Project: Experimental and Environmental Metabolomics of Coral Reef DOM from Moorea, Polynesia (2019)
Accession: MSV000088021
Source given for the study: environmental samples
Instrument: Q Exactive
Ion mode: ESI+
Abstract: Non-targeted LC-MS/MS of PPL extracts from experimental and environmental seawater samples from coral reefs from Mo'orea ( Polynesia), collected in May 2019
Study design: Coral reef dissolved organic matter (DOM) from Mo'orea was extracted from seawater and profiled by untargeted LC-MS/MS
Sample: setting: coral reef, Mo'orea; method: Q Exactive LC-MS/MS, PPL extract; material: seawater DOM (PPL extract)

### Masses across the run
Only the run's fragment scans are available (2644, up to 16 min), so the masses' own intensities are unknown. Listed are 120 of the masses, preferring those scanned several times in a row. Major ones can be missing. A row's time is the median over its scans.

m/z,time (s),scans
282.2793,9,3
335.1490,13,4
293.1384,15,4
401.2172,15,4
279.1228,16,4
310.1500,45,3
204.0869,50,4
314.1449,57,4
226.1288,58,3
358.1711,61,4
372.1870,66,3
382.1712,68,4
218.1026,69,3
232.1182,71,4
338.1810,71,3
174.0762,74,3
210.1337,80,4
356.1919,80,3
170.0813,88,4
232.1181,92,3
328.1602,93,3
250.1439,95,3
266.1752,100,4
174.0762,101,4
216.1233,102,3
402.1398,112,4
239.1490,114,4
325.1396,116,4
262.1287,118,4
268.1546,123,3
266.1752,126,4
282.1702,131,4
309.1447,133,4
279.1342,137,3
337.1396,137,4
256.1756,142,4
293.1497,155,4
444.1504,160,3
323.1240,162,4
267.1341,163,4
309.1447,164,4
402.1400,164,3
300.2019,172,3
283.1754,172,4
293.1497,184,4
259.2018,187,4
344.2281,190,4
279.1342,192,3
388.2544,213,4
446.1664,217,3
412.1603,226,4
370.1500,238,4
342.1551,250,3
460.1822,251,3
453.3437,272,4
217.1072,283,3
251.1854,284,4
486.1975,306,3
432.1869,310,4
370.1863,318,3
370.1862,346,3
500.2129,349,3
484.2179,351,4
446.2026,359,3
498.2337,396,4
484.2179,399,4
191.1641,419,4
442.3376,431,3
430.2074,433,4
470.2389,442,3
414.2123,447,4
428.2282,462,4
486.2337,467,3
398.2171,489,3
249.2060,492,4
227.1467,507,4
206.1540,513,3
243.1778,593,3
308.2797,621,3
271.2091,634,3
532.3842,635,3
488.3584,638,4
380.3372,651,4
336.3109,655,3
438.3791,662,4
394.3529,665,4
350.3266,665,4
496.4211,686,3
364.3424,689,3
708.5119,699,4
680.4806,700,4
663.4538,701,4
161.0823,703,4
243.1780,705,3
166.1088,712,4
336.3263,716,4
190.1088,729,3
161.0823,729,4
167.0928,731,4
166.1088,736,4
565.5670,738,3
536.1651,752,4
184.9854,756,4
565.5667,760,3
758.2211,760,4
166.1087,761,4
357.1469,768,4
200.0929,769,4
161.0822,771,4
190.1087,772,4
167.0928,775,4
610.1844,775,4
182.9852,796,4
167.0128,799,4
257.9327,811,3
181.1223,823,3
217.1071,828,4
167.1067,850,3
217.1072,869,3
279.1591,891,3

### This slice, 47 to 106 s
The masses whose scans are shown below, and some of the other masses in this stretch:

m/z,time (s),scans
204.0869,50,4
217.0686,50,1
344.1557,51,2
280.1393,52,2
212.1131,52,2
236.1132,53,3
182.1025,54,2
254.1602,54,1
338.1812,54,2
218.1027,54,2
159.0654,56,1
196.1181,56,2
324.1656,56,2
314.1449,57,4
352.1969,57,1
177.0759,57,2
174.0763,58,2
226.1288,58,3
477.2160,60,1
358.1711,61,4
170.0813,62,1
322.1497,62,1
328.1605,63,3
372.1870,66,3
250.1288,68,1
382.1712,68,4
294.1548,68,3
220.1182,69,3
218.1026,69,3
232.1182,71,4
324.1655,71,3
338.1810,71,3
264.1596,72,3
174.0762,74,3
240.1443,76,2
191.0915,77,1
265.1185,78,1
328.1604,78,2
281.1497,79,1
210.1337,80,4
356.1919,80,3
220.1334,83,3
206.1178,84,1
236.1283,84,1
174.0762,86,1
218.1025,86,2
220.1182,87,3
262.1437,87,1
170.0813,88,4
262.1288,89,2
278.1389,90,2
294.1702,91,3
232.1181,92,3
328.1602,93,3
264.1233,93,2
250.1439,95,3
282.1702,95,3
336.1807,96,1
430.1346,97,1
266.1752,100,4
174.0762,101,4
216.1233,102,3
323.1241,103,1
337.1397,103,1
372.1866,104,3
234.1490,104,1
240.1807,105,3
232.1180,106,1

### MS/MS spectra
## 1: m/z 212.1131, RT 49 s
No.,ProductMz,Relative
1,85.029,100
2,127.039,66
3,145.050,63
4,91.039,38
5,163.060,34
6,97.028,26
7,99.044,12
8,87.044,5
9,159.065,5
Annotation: Tentatively Methyl beta-galactoside, COC1OC(CO)C(O)C(O)C1O or a related isomer (C7H14O6, [M+NH4]+). Class: Organooxygen compounds.
Peaks:
m/z 85.029 C4H5O2+
m/z 87.044 C4H7O2+
m/z 91.039 C3H7O3+ (C4H11NO3 lost)
m/z 97.028 C5H5O2+
m/z 99.044 C5H7O2+
m/z 127.039 C6H7O3+
m/z 145.050 C6H9O4+
m/z 159.065 C7H11O4+ (2 H2O + NH3 lost)
m/z 163.060 C6H11O5+

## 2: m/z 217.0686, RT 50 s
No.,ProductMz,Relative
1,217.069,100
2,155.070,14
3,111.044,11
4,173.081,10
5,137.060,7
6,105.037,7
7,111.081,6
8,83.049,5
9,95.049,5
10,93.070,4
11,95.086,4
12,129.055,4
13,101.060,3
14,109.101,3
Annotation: Appears at about the same time as scan 1, and together they fit one molecule, C7H14O6, as [M+NH4]+ there and [M+Na]+ here. The ion is then C7H14NaO6+.

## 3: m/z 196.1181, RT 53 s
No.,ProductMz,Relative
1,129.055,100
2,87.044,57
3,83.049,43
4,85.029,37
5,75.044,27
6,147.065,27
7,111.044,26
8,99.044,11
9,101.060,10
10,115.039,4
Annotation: Ion C7H18NO5+, likely [M+NH4]+ of C7H14O5; structure open. Class: Organooxygen compounds.
Peaks:
m/z 75.044 C3H7O2+ (C4H11NO3 lost)
m/z 83.049 C5H7O+
m/z 85.029 C4H5O2+
m/z 87.044 C4H7O2+
m/z 99.044 C5H7O2+
m/z 101.060 C5H9O2+
m/z 111.044 C6H7O2+
m/z 115.039 C5H7O3+
m/z 129.055 C6H9O3+
m/z 147.065 C6H11O4+
Possible structures for C7H14O5 [M+NH4]+ (probability):
2-(dimethoxymethyl)oxolane-3,4-diol, COC(OC)C1OCC(O)C1O: 0.04
5-(hydroxymethyl)-2,4-dimethoxyoxolan-3-ol, COC1OC(CO)C(OC)C1O: 0.03
2-(hydroxymethyl)-4,5-dimethoxyoxolan-3-ol, COC1OC(CO)C(O)C1OC: 0.03
not listed: 0.90

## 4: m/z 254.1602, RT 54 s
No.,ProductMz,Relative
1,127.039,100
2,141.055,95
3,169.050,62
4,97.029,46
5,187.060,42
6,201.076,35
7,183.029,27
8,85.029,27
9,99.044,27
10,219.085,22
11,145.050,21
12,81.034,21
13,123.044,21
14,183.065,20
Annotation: Ion C10H24NO6+, likely [M+NH4]+ of C10H20O6; structure open. This scan alone may not settle the call.
Peaks:
m/z 81.034 C5H5O+
m/z 85.029 C4H5O2+
m/z 97.029 C5H5O2+
m/z 99.044 C5H7O2+
m/z 123.044 C7H7O2+
m/z 127.039 C6H7O3+
m/z 141.055 C7H9O3+

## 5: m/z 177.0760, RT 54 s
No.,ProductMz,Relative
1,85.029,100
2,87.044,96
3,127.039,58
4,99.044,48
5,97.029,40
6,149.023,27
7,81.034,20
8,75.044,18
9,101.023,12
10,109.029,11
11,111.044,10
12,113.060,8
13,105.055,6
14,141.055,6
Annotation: Ion formula C7H13O5+; adduct and structure open. Possibly formed in the source.
Peaks:
m/z 75.044 C3H7O2+ (C4H6O3 lost)
m/z 81.034 C5H5O+
m/z 85.029 C4H5O2+ (C3H8O3 lost)
m/z 87.044 C4H7O2+ (C3H6O3 lost)
m/z 97.029 C5H5O2+
m/z 99.044 C5H7O2+ (C2H6O3 lost)
m/z 101.023 C4H5O3+ (C3H8O2 lost)
m/z 105.055 C4H9O3+ (C3H4O2 lost)
m/z 109.029 C6H5O2+
m/z 111.044 C6H7O2+
m/z 113.060 C6H9O2+ (CH2O2 + H2O lost)
m/z 127.039 C6H7O3+
m/z 141.055 C7H9O3+ (2 H2O lost)

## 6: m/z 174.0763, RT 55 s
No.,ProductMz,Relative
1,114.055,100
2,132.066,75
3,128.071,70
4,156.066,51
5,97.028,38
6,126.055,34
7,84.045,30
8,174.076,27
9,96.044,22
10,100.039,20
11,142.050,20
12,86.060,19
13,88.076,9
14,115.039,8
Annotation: Ion C7H12NO4+, likely [M+H]+ of C7H11NO4; structure open.
Peaks:
m/z 84.045 C4H6NO+ (C3H6O3 lost)
m/z 86.060 C4H8NO+ (C3H4O3 lost)
m/z 88.076 C4H10NO+ (C3H2O3 lost)
m/z 96.044 C5H6NO+ (C2H6O3 lost)
m/z 97.028 C5H5O2+ (C2H7NO2 lost)
m/z 100.039 C4H6NO2+ (C3H6O2 lost)
m/z 114.055 C5H8NO2+ (C2H4O2 lost)
m/z 115.039 C5H7O3+ (C2H5NO lost)
m/z 126.055 C6H8NO2+ (CH4O2 lost)
m/z 128.071 C6H10NO2+ (CH2O2 lost)
m/z 132.066 C5H10NO3+ (C2H2O lost)
m/z 142.050 C6H8NO3+ (CH4O lost)
m/z 156.066 C7H10NO3+ (H2O lost)
m/z 174.076 C7H12NO4+ (precursor)

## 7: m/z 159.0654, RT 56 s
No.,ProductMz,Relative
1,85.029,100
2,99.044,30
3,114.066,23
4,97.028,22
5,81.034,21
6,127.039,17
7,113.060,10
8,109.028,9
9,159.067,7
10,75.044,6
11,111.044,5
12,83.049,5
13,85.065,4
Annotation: Elutes with scan 1, and the two masses fit one molecule, C7H14O6, as [M+NH4]+ there and [M+H-2H2O]+ here. That would make the ion C7H11O4+.
Peaks:
m/z 75.044 C3H7O2+ (C4H4O2 lost)
m/z 81.034 C5H5O+ (C2H6O3 lost)
m/z 83.049 C5H7O+ (C2H4O3 lost)
m/z 85.029 C4H5O2+ (C3H6O2 lost)
m/z 85.065 C5H9O+ (C2H2O3 lost)
m/z 97.028 C5H5O2+ (C2H6O2 lost)
m/z 99.044 C5H7O2+ (C2H4O2 lost)
m/z 109.028 C6H5O2+
m/z 111.044 C6H7O2+ (CH4O2 lost)
m/z 113.060 C6H9O2+ (CH2O2 lost)
m/z 127.039 C6H7O3+ (CH4O lost)
m/z 159.067 C7H11O4+ (precursor)

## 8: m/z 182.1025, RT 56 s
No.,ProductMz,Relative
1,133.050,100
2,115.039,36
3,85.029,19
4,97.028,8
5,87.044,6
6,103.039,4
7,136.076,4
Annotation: Ion C6H16NO5+, likely [M+NH4]+ of C6H12O5; structure open. Class: Organooxygen compounds.
Peaks:
m/z 85.029 C4H5O2+
m/z 87.044 C4H7O2+
m/z 97.028 C5H5O2+
m/z 103.039 C4H7O3+
m/z 115.039 C5H7O3+
m/z 133.050 C5H9O4+
Possible structures for C6H12O5 [M+NH4]+ (probability):
Methyl alpha-arabinofuranoside, COC1OC(CO)C(O)C1O: 0.23
COC1OCC(O)C(O)C1O: 0.21
2-(hydroxymethyl)-2-methoxyoxolane-3,4-diol, COC1(CO)OCC(O)C1O: 0.03
4-(hydroxymethyl)-2-methoxyoxolane-3,4-diol, COC1OCC(O)(CO)C1O (in silico): 0.03
not listed: 0.50

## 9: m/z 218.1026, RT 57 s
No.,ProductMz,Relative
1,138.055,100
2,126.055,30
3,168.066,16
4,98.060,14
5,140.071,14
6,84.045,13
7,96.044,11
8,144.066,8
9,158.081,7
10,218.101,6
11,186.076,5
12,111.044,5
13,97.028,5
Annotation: Ion formula C9H16NO5+; adduct and structure open.
Peaks:
m/z 84.045 C4H6NO+ (C5H10O4 lost)
m/z 96.044 C5H6NO+ (C4H10O4 lost)
m/z 97.028 C5H5O2+ (C4H11NO3 lost)
m/z 98.060 C5H8NO+ (C4H8O4 lost)
m/z 111.044 C6H7O2+ (C3H9NO3 lost)
m/z 126.055 C6H8NO2+ (C3H8O3 lost)
m/z 138.055 C7H8NO2+
m/z 140.071 C7H10NO2+ (C2H6O3 lost)
m/z 144.066 C6H10NO3+ (C3H6O2 lost)
m/z 158.081 C7H12NO3+ (C2H4O2 lost)
m/z 168.066 C8H10NO3+
m/z 186.076 C8H12NO4+ (CH4O lost)
m/z 218.101 C9H16NO5+ (precursor)

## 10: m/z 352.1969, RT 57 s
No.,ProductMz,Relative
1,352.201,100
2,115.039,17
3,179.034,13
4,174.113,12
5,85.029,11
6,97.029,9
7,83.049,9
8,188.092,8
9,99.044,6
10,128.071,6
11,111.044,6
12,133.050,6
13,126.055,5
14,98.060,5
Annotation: Fragments with one fitting formula: 174.113 C8H16NO3+, 133.050 C5H9O4+, 128.071 C6H10NO2+, 126.055 C6H8NO2+, 115.039 C5H7O3+, 111.044 C6H7O2+, 99.044 C5H7O2+, 98.060 C5H8NO+, 97.029 C5H5O2+, 85.029 C4H5O2+, 83.049 C5H7O+.

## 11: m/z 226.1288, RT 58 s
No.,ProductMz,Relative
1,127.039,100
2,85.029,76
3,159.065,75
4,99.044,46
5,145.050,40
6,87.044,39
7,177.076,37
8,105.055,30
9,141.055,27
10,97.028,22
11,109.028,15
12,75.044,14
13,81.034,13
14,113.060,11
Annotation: Ion C8H20NO6+, likely [M+NH4]+ of C8H16O6; structure open. Class: Organooxygen compounds.
Peaks:
m/z 75.044 C3H7O2+ (C5H13NO4 lost)
m/z 81.034 C5H5O+
m/z 85.029 C4H5O2+
m/z 87.044 C4H7O2+
m/z 97.028 C5H5O2+
m/z 99.044 C5H7O2+
m/z 105.055 C4H9O3+ (C4H11NO3 lost)
m/z 109.028 C6H5O2+
m/z 113.060 C6H9O2+
m/z 127.039 C6H7O3+
m/z 141.055 C7H9O3+
m/z 145.050 C6H9O4+
m/z 159.065 C7H11O4+
m/z 177.076 C7H13O5+

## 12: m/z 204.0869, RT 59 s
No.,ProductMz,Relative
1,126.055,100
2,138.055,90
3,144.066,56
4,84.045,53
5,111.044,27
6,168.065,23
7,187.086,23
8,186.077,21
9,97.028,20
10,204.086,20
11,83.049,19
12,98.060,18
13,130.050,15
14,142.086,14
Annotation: Ion formula C8H14NO5+; adduct and structure open.
Peaks:
m/z 83.049 C5H7O+ (C3H7NO4 lost)
m/z 84.045 C4H6NO+ (C4H8O4 lost)
m/z 97.028 C5H5O2+ (C3H9NO3 lost)
m/z 98.060 C5H8NO+ (C3H6O4 lost)
m/z 111.044 C6H7O2+ (C2H7NO3 lost)
m/z 126.055 C6H8NO2+ (C2H6O3 lost)
m/z 130.050 C5H8NO3+ (C3H6O2 lost)
m/z 138.055 C7H8NO2+
m/z 142.086 C7H12NO2+ (CH2O3 lost)
m/z 144.066 C6H10NO3+ (C2H4O2 lost)
m/z 168.065 C8H10NO3+ (2 H2O lost)
m/z 186.077 C8H12NO4+ (H2O lost)
m/z 204.086 C8H14NO5+ (precursor)

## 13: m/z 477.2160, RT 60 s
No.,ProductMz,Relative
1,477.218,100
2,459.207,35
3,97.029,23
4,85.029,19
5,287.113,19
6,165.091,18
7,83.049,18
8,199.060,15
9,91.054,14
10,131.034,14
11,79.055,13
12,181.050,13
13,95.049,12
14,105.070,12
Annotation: Neutral losses: H2O to 459.207. Candidate ion formulas, none certain: C22H39O7P2+, score 0.63. If right, neutral C22H38O7P2, [M+H]+. If C22H39O7P2+: assigned product ions: 459.207 C22H37O6P2+, 181.050 C9H9O4+, 165.091 C10H13O2+, 131.034 C5H7O4+, 105.070 C8H9+, 97.029 C5H5O2+, 95.049 C6H7O+, 91.054 C7H7+, 85.029 C4H5O2+, 83.049 C5H7O+, 79.055 C6H7+.

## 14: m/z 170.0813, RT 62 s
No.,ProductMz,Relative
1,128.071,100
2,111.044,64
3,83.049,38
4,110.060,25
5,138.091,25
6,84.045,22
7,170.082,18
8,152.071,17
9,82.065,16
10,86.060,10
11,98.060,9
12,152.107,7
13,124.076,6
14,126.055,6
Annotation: Ion formula C8H12NO3+; adduct and structure open. Possibly formed in the source.
Peaks:
m/z 82.065 C5H8N+ (C3H4O3 lost)
m/z 83.049 C5H7O+ (C3H5NO2 lost)
m/z 84.045 C4H6NO+ (C4H6O2 lost)
m/z 86.060 C4H8NO+ (C4H4O2 lost)
m/z 98.060 C5H8NO+ (C3H4O2 lost)
m/z 110.060 C6H8NO+ (C2H4O2 lost)
m/z 111.044 C6H7O2+ (C2H5NO lost)
m/z 124.076 C7H10NO+ (CH2O2 lost)
m/z 126.055 C6H8NO2+ (C2H4O lost)
m/z 128.071 C6H10NO2+ (C2H2O lost)
m/z 152.071 C8H10NO2+ (H2O lost)
m/z 170.082 C8H12NO3+ (precursor)

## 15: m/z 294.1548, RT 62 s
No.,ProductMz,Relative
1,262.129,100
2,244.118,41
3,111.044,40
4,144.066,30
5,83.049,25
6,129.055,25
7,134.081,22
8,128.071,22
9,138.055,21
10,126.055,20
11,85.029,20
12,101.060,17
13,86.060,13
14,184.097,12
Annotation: Ion formula C12H24NO7+; adduct and structure open. Class: Organooxygen compounds.
Peaks:
m/z 83.049 C5H7O+
m/z 85.029 C4H5O2+
m/z 86.060 C4H8NO+
m/z 101.060 C5H9O2+ (C7H15NO5 lost)
m/z 111.044 C6H7O2+
m/z 126.055 C6H8NO2+
m/z 128.071 C6H10NO2+ (C6H14O5 lost)
m/z 129.055 C6H9O3+ (C6H15NO4 lost)
m/z 134.081 C5H12NO3+ (C7H12O4 lost)
m/z 138.055 C7H8NO2+
m/z 144.066 C6H10NO3+ (C6H14O4 lost)
m/z 184.097 C9H14NO3+
m/z 244.118 C11H18NO5+
m/z 262.129 C11H20NO6+ (CH4O lost)

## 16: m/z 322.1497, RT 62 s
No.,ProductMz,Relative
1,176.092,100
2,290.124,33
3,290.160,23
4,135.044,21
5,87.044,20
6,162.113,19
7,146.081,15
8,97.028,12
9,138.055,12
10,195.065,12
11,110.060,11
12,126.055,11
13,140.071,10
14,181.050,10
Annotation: Ion formula C13H24NO8+; adduct and structure open.
Peaks:
m/z 87.044 C4H7O2+
m/z 97.028 C5H5O2+
m/z 110.060 C6H8NO+
m/z 126.055 C6H8NO2+ (C7H16O6 lost)
m/z 135.044 C8H7O2+
m/z 138.055 C7H8NO2+
m/z 140.071 C7H10NO2+ (C6H14O6 lost)
m/z 146.081 C6H12NO3+ (C7H12O5 lost)
m/z 162.113 C7H16NO3+ (C6H8O5 lost)
m/z 176.092 C7H14NO4+ (C6H10O4 lost)
m/z 195.065 C10H11O4+
m/z 290.124 C12H20NO7+ (CH4O lost)

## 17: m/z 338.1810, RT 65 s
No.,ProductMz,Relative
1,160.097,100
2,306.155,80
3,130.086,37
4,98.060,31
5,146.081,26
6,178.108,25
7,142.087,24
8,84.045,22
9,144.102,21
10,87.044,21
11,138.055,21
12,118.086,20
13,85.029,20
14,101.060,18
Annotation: Ion formula C14H28NO8+; adduct and structure open.
Peaks:
m/z 84.045 C4H6NO+
m/z 85.029 C4H5O2+
m/z 87.044 C4H7O2+
m/z 98.060 C5H8NO+
m/z 101.060 C5H9O2+
m/z 118.086 C5H12NO2+
m/z 130.086 C6H12NO2+
m/z 138.055 C7H8NO2+
m/z 142.087 C7H12NO2+ (C7H16O6 lost)
m/z 144.102 C7H14NO2+ (C7H14O6 lost)
m/z 146.081 C6H12NO3+ (C8H16O5 lost)
m/z 160.097 C7H14NO3+ (C7H14O5 lost)
m/z 178.108 C7H16NO4+ (C7H12O4 lost)
m/z 306.155 C13H24NO7+ (CH4O lost)

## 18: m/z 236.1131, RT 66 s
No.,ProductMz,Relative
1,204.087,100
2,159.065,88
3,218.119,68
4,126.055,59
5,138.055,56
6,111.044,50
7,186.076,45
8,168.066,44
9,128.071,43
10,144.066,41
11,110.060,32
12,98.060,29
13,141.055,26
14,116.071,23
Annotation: Ion C9H18NO6+, likely [M+H]+ of C9H17NO6; structure open.
Peaks:
m/z 98.060 C5H8NO+ (C4H10O5 lost)
m/z 110.060 C6H8NO+
m/z 111.044 C6H7O2+
m/z 116.071 C5H10NO2+ (C4H8O4 lost)
m/z 126.055 C6H8NO2+
m/z 128.071 C6H10NO2+ (C3H8O4 lost)
m/z 138.055 C7H8NO2+
m/z 141.055 C7H9O3+
m/z 144.066 C6H10NO3+ (C3H8O3 lost)
m/z 159.065 C7H11O4+ (C2H7NO2 lost)
m/z 168.066 C8H10NO3+
m/z 186.076 C8H12NO4+
m/z 204.087 C8H14NO5+ (CH4O lost)

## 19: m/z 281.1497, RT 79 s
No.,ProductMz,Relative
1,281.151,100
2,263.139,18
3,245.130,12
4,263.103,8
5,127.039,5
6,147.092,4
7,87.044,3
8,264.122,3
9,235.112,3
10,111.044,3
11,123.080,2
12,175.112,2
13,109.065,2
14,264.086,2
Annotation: Ion formula C14H21N2O4+; adduct and structure open. This scan alone may not settle the call.
Peaks:
m/z 87.044 C4H7O2+ (C10H14N2O2 lost)
m/z 109.065 C7H9O+ (C7H12N2O3 lost)
m/z 111.044 C6H7O2+ (C8H14N2O2 lost)
m/z 123.080 C8H11O+ (C6H10N2O3 lost)
m/z 127.039 C6H7O3+ (C8H14N2O lost)
m/z 147.092 C9H11N2+ (C5H10O4 lost)
m/z 175.112 C12H15O+ (C2H6N2O3 lost)
m/z 245.130 C14H17N2O2+ (2 H2O lost)
m/z 263.139 C14H19N2O3+ (H2O lost)
m/z 281.151 C14H21N2O4+ (precursor)

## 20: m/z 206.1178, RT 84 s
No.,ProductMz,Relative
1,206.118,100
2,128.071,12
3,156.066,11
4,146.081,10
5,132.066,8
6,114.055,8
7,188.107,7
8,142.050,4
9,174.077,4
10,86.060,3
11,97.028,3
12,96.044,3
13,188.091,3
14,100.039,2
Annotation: Best ion formula, uncertain: C12H16NO2+.
Peaks:
m/z 86.060 C4H8NO+ (C8H8O lost)
m/z 96.044 C5H6NO+ (C7H10O lost)
m/z 97.028 C5H5O2+ (C7H11N lost)
m/z 100.039 C4H6NO2+ (C8H10 lost)
m/z 114.055 C5H8NO2+ (C7H8 lost)
m/z 128.071 C6H10NO2+ (C6H6 lost)
m/z 188.107 C12H14NO+ (H2O lost)
m/z 206.118 C12H16NO2+ (precursor)

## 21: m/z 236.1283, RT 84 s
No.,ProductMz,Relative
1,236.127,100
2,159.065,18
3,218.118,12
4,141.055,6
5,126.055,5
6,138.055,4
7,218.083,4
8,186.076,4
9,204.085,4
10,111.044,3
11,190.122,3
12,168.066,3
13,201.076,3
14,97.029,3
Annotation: Neutral losses: H2O to 218.118, CH2O2 to 190.122, C5H8 to 168.066. Fragments with one fitting formula: 168.066 C8H10NO3+, 141.055 C7H9O3+, 138.055 C7H8NO2+, 126.055 C6H8NO2+, 111.044 C6H7O2+, 97.029 C5H5O2+.

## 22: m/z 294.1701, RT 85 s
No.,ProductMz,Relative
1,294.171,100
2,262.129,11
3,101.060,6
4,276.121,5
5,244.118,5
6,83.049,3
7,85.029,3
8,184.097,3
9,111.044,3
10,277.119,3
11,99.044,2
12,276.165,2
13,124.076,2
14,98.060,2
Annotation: Best ion formula, uncertain: C16H24NO4+.
Peaks:
m/z 83.049 C5H7O+
m/z 85.029 C4H5O2+
m/z 98.060 C5H8NO+ (C11H16O3 lost)
m/z 99.044 C5H7O2+ (C11H17NO2 lost)
m/z 101.060 C5H9O2+ (C11H15NO2 lost)
m/z 111.044 C6H7O2+ (C10H17NO2 lost)
m/z 124.076 C7H10NO+ (C9H14O3 lost)
m/z 184.097 C9H14NO3+ (C7H10O lost)
m/z 294.171 C16H24NO4+ (precursor)

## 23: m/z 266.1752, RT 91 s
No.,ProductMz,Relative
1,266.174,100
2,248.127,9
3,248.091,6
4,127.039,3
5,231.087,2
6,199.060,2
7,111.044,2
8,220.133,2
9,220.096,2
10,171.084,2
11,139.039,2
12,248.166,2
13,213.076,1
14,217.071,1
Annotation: Best ion formula, uncertain: C15H24NO3+.

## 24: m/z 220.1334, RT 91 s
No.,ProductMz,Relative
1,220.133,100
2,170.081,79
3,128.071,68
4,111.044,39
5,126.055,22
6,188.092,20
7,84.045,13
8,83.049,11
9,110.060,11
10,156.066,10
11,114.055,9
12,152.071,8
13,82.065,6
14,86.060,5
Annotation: Ion C13H18NO2+, likely [M+H]+ of C13H17NO2; structure open.
Peaks:
m/z 82.065 C5H8N+ (C8H10O2 lost)
m/z 83.049 C5H7O+ (C8H11NO lost)
m/z 84.045 C4H6NO+ (C9H12O lost)
m/z 86.060 C4H8NO+ (C9H10O lost)
m/z 110.060 C6H8NO+ (C7H10O lost)
m/z 111.044 C6H7O2+ (C7H11N lost)
m/z 114.055 C5H8NO2+ (C8H10 lost)
m/z 126.055 C6H8NO2+ (C7H10 lost)
m/z 128.071 C6H10NO2+ (C7H8 lost)
m/z 152.071 C8H10NO2+ (C5H8 lost)
m/z 220.133 C13H18NO2+ (precursor)

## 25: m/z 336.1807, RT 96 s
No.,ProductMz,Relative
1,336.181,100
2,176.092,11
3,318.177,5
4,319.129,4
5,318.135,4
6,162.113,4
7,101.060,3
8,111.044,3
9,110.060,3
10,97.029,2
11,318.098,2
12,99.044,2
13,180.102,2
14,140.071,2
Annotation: Best ion formula, uncertain: C18H26NO5+.
Peaks:
m/z 97.029 C5H5O2+
m/z 99.044 C5H7O2+
m/z 101.060 C5H9O2+
m/z 110.060 C6H8NO+
m/z 111.044 C6H7O2+
m/z 140.071 C7H10NO2+ (C11H16O3 lost)
m/z 162.113 C7H16NO3+ (C11H10O2 lost)
m/z 176.092 C7H14NO4+ (C11H12O lost)
m/z 180.102 C10H14NO2+ (C8H12O3 lost)
m/z 336.181 C18H26NO5+ (precursor)

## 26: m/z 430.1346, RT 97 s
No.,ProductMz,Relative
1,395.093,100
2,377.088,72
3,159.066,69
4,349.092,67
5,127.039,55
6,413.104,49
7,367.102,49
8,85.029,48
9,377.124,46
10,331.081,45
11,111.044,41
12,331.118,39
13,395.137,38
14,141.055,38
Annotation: Ion C18H24NO11+, likely [M+NH4]+ of C18H20O11; structure open.
Peaks:
m/z 85.029 C4H5O2+
m/z 111.044 C6H7O2+
m/z 127.039 C6H7O3+
m/z 141.055 C7H9O3+
m/z 159.066 C7H11O4+
m/z 331.081 C17H15O7+
m/z 349.092 C17H17O8+
m/z 367.102 C17H19O9+ (CH5NO2 lost)
m/z 377.088 C18H17O9+ (2 H2O + NH3 lost)

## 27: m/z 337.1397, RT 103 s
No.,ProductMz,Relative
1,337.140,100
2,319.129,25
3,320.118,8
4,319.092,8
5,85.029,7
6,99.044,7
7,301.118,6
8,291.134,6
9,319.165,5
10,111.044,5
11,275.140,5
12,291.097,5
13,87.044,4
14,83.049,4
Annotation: Ion C16H21N2O6+, likely [M+H]+ of C16H20N2O6; structure open.
Peaks:
m/z 83.049 C5H7O+
m/z 85.029 C4H5O2+
m/z 87.044 C4H7O2+
m/z 99.044 C5H7O2+
m/z 111.044 C6H7O2+
m/z 275.140 C15H19N2O3+ (CH2O3 lost)
m/z 291.134 C15H19N2O4+ (CH2O2 lost)
m/z 301.118 C16H17N2O4+ (2 H2O lost)
m/z 319.129 C16H19N2O5+ (H2O lost)
m/z 337.140 C16H21N2O6+ (precursor)

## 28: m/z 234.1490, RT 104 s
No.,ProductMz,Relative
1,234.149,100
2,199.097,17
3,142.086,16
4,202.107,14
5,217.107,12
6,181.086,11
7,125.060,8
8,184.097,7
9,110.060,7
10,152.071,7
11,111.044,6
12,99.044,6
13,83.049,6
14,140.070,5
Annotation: Ion formula C14H20NO2+; adduct and structure open. This scan alone may not settle the call.
Peaks:
m/z 83.049 C5H7O+ (C9H13NO lost)
m/z 99.044 C5H7O2+ (C9H13N lost)
m/z 110.060 C6H8NO+ (C8H12O lost)
m/z 111.044 C6H7O2+ (C8H13N lost)
m/z 125.060 C7H9O2+ (C7H11N lost)
m/z 140.070 C7H10NO2+ (C7H10 lost)
m/z 142.086 C7H12NO2+ (C7H8 lost)
m/z 152.071 C8H10NO2+ (C6H10 lost)
m/z 234.149 C14H20NO2+ (precursor)

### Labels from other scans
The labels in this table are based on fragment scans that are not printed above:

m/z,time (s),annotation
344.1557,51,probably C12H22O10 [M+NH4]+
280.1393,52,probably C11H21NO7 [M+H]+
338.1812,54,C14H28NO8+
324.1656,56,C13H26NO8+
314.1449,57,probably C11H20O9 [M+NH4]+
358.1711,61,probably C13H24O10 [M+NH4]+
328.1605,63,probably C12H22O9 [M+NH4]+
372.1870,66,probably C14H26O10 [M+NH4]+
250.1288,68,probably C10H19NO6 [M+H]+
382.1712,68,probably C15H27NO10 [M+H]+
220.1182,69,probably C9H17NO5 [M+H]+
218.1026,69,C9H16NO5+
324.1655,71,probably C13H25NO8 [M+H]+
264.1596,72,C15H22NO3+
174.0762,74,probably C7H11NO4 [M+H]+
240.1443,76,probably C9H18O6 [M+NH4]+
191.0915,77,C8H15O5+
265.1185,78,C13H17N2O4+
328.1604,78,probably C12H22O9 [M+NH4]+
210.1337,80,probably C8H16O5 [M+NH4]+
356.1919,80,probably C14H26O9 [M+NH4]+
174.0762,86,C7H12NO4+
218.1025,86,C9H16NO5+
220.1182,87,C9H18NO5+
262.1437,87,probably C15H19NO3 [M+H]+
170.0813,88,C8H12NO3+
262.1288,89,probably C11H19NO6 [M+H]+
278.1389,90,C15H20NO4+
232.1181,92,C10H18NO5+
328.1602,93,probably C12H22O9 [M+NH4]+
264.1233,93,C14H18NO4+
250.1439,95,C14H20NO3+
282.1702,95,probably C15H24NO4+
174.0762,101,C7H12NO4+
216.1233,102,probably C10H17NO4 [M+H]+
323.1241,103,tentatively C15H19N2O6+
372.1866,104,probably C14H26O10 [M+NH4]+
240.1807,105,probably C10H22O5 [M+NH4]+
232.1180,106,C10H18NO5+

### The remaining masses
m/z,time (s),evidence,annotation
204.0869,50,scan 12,C8H14NO5+
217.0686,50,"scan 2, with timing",probably [M+Na]+ of the molecule that gives 212.1131 (tentatively Methyl beta-galactoside or an isomer)
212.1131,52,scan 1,"tentatively Methyl beta-galactoside or an isomer, C7H14O6 [M+NH4]+"
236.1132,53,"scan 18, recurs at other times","probably C9H17NO6 [M+H]+ (perhaps background, or a peak's tail)"
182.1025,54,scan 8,probably C6H12O5 [M+NH4]+
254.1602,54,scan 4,probably C10H20O6 [M+NH4]+
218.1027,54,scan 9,C9H16NO5+
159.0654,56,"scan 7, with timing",probably [M+H-2H2O]+ of the molecule that gives 212.1131 (tentatively Methyl beta-galactoside or an isomer)
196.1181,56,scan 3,probably C7H14O5 [M+NH4]+
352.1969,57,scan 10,not assigned
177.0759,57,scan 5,C7H13O5+
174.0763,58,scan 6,probably C7H11NO4 [M+H]+
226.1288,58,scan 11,probably C8H16O6 [M+NH4]+
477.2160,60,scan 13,not assigned
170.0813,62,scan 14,C8H12NO3+
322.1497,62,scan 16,C13H24NO8+
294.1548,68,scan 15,C12H24NO7+
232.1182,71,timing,probably [M+H-H2O]+ of the molecule that gives 250.1288 (C10H19NO6)
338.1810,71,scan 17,C14H28NO8+
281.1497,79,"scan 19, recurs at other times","probably C14H21N2O4+ (perhaps background, or a peak's tail)"
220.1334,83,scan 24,probably C13H17NO2 [M+H]+
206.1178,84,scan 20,tentatively C12H16NO2+
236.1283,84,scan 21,not assigned
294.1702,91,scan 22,tentatively C16H24NO4+
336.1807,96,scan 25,tentatively C18H26NO5+
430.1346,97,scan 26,probably C18H20O11 [M+NH4]+
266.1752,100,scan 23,tentatively C15H24NO3+
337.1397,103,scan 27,probably C16H20N2O6 [M+H]+
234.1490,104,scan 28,probably C14H20NO2+

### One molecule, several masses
- At 52 s, 3 masses probably come from one molecule, tentatively Methyl beta-galactoside or an isomer (C7H14O6): 212.1131 [M+NH4]+, 217.0686 [M+Na]+ and 159.0654 [M+H-2H2O]+.
- At 68 s, 2 masses probably come from one molecule, C10H19NO6: 250.1288 [M+H]+ and 232.1182 [M+H-H2O]+.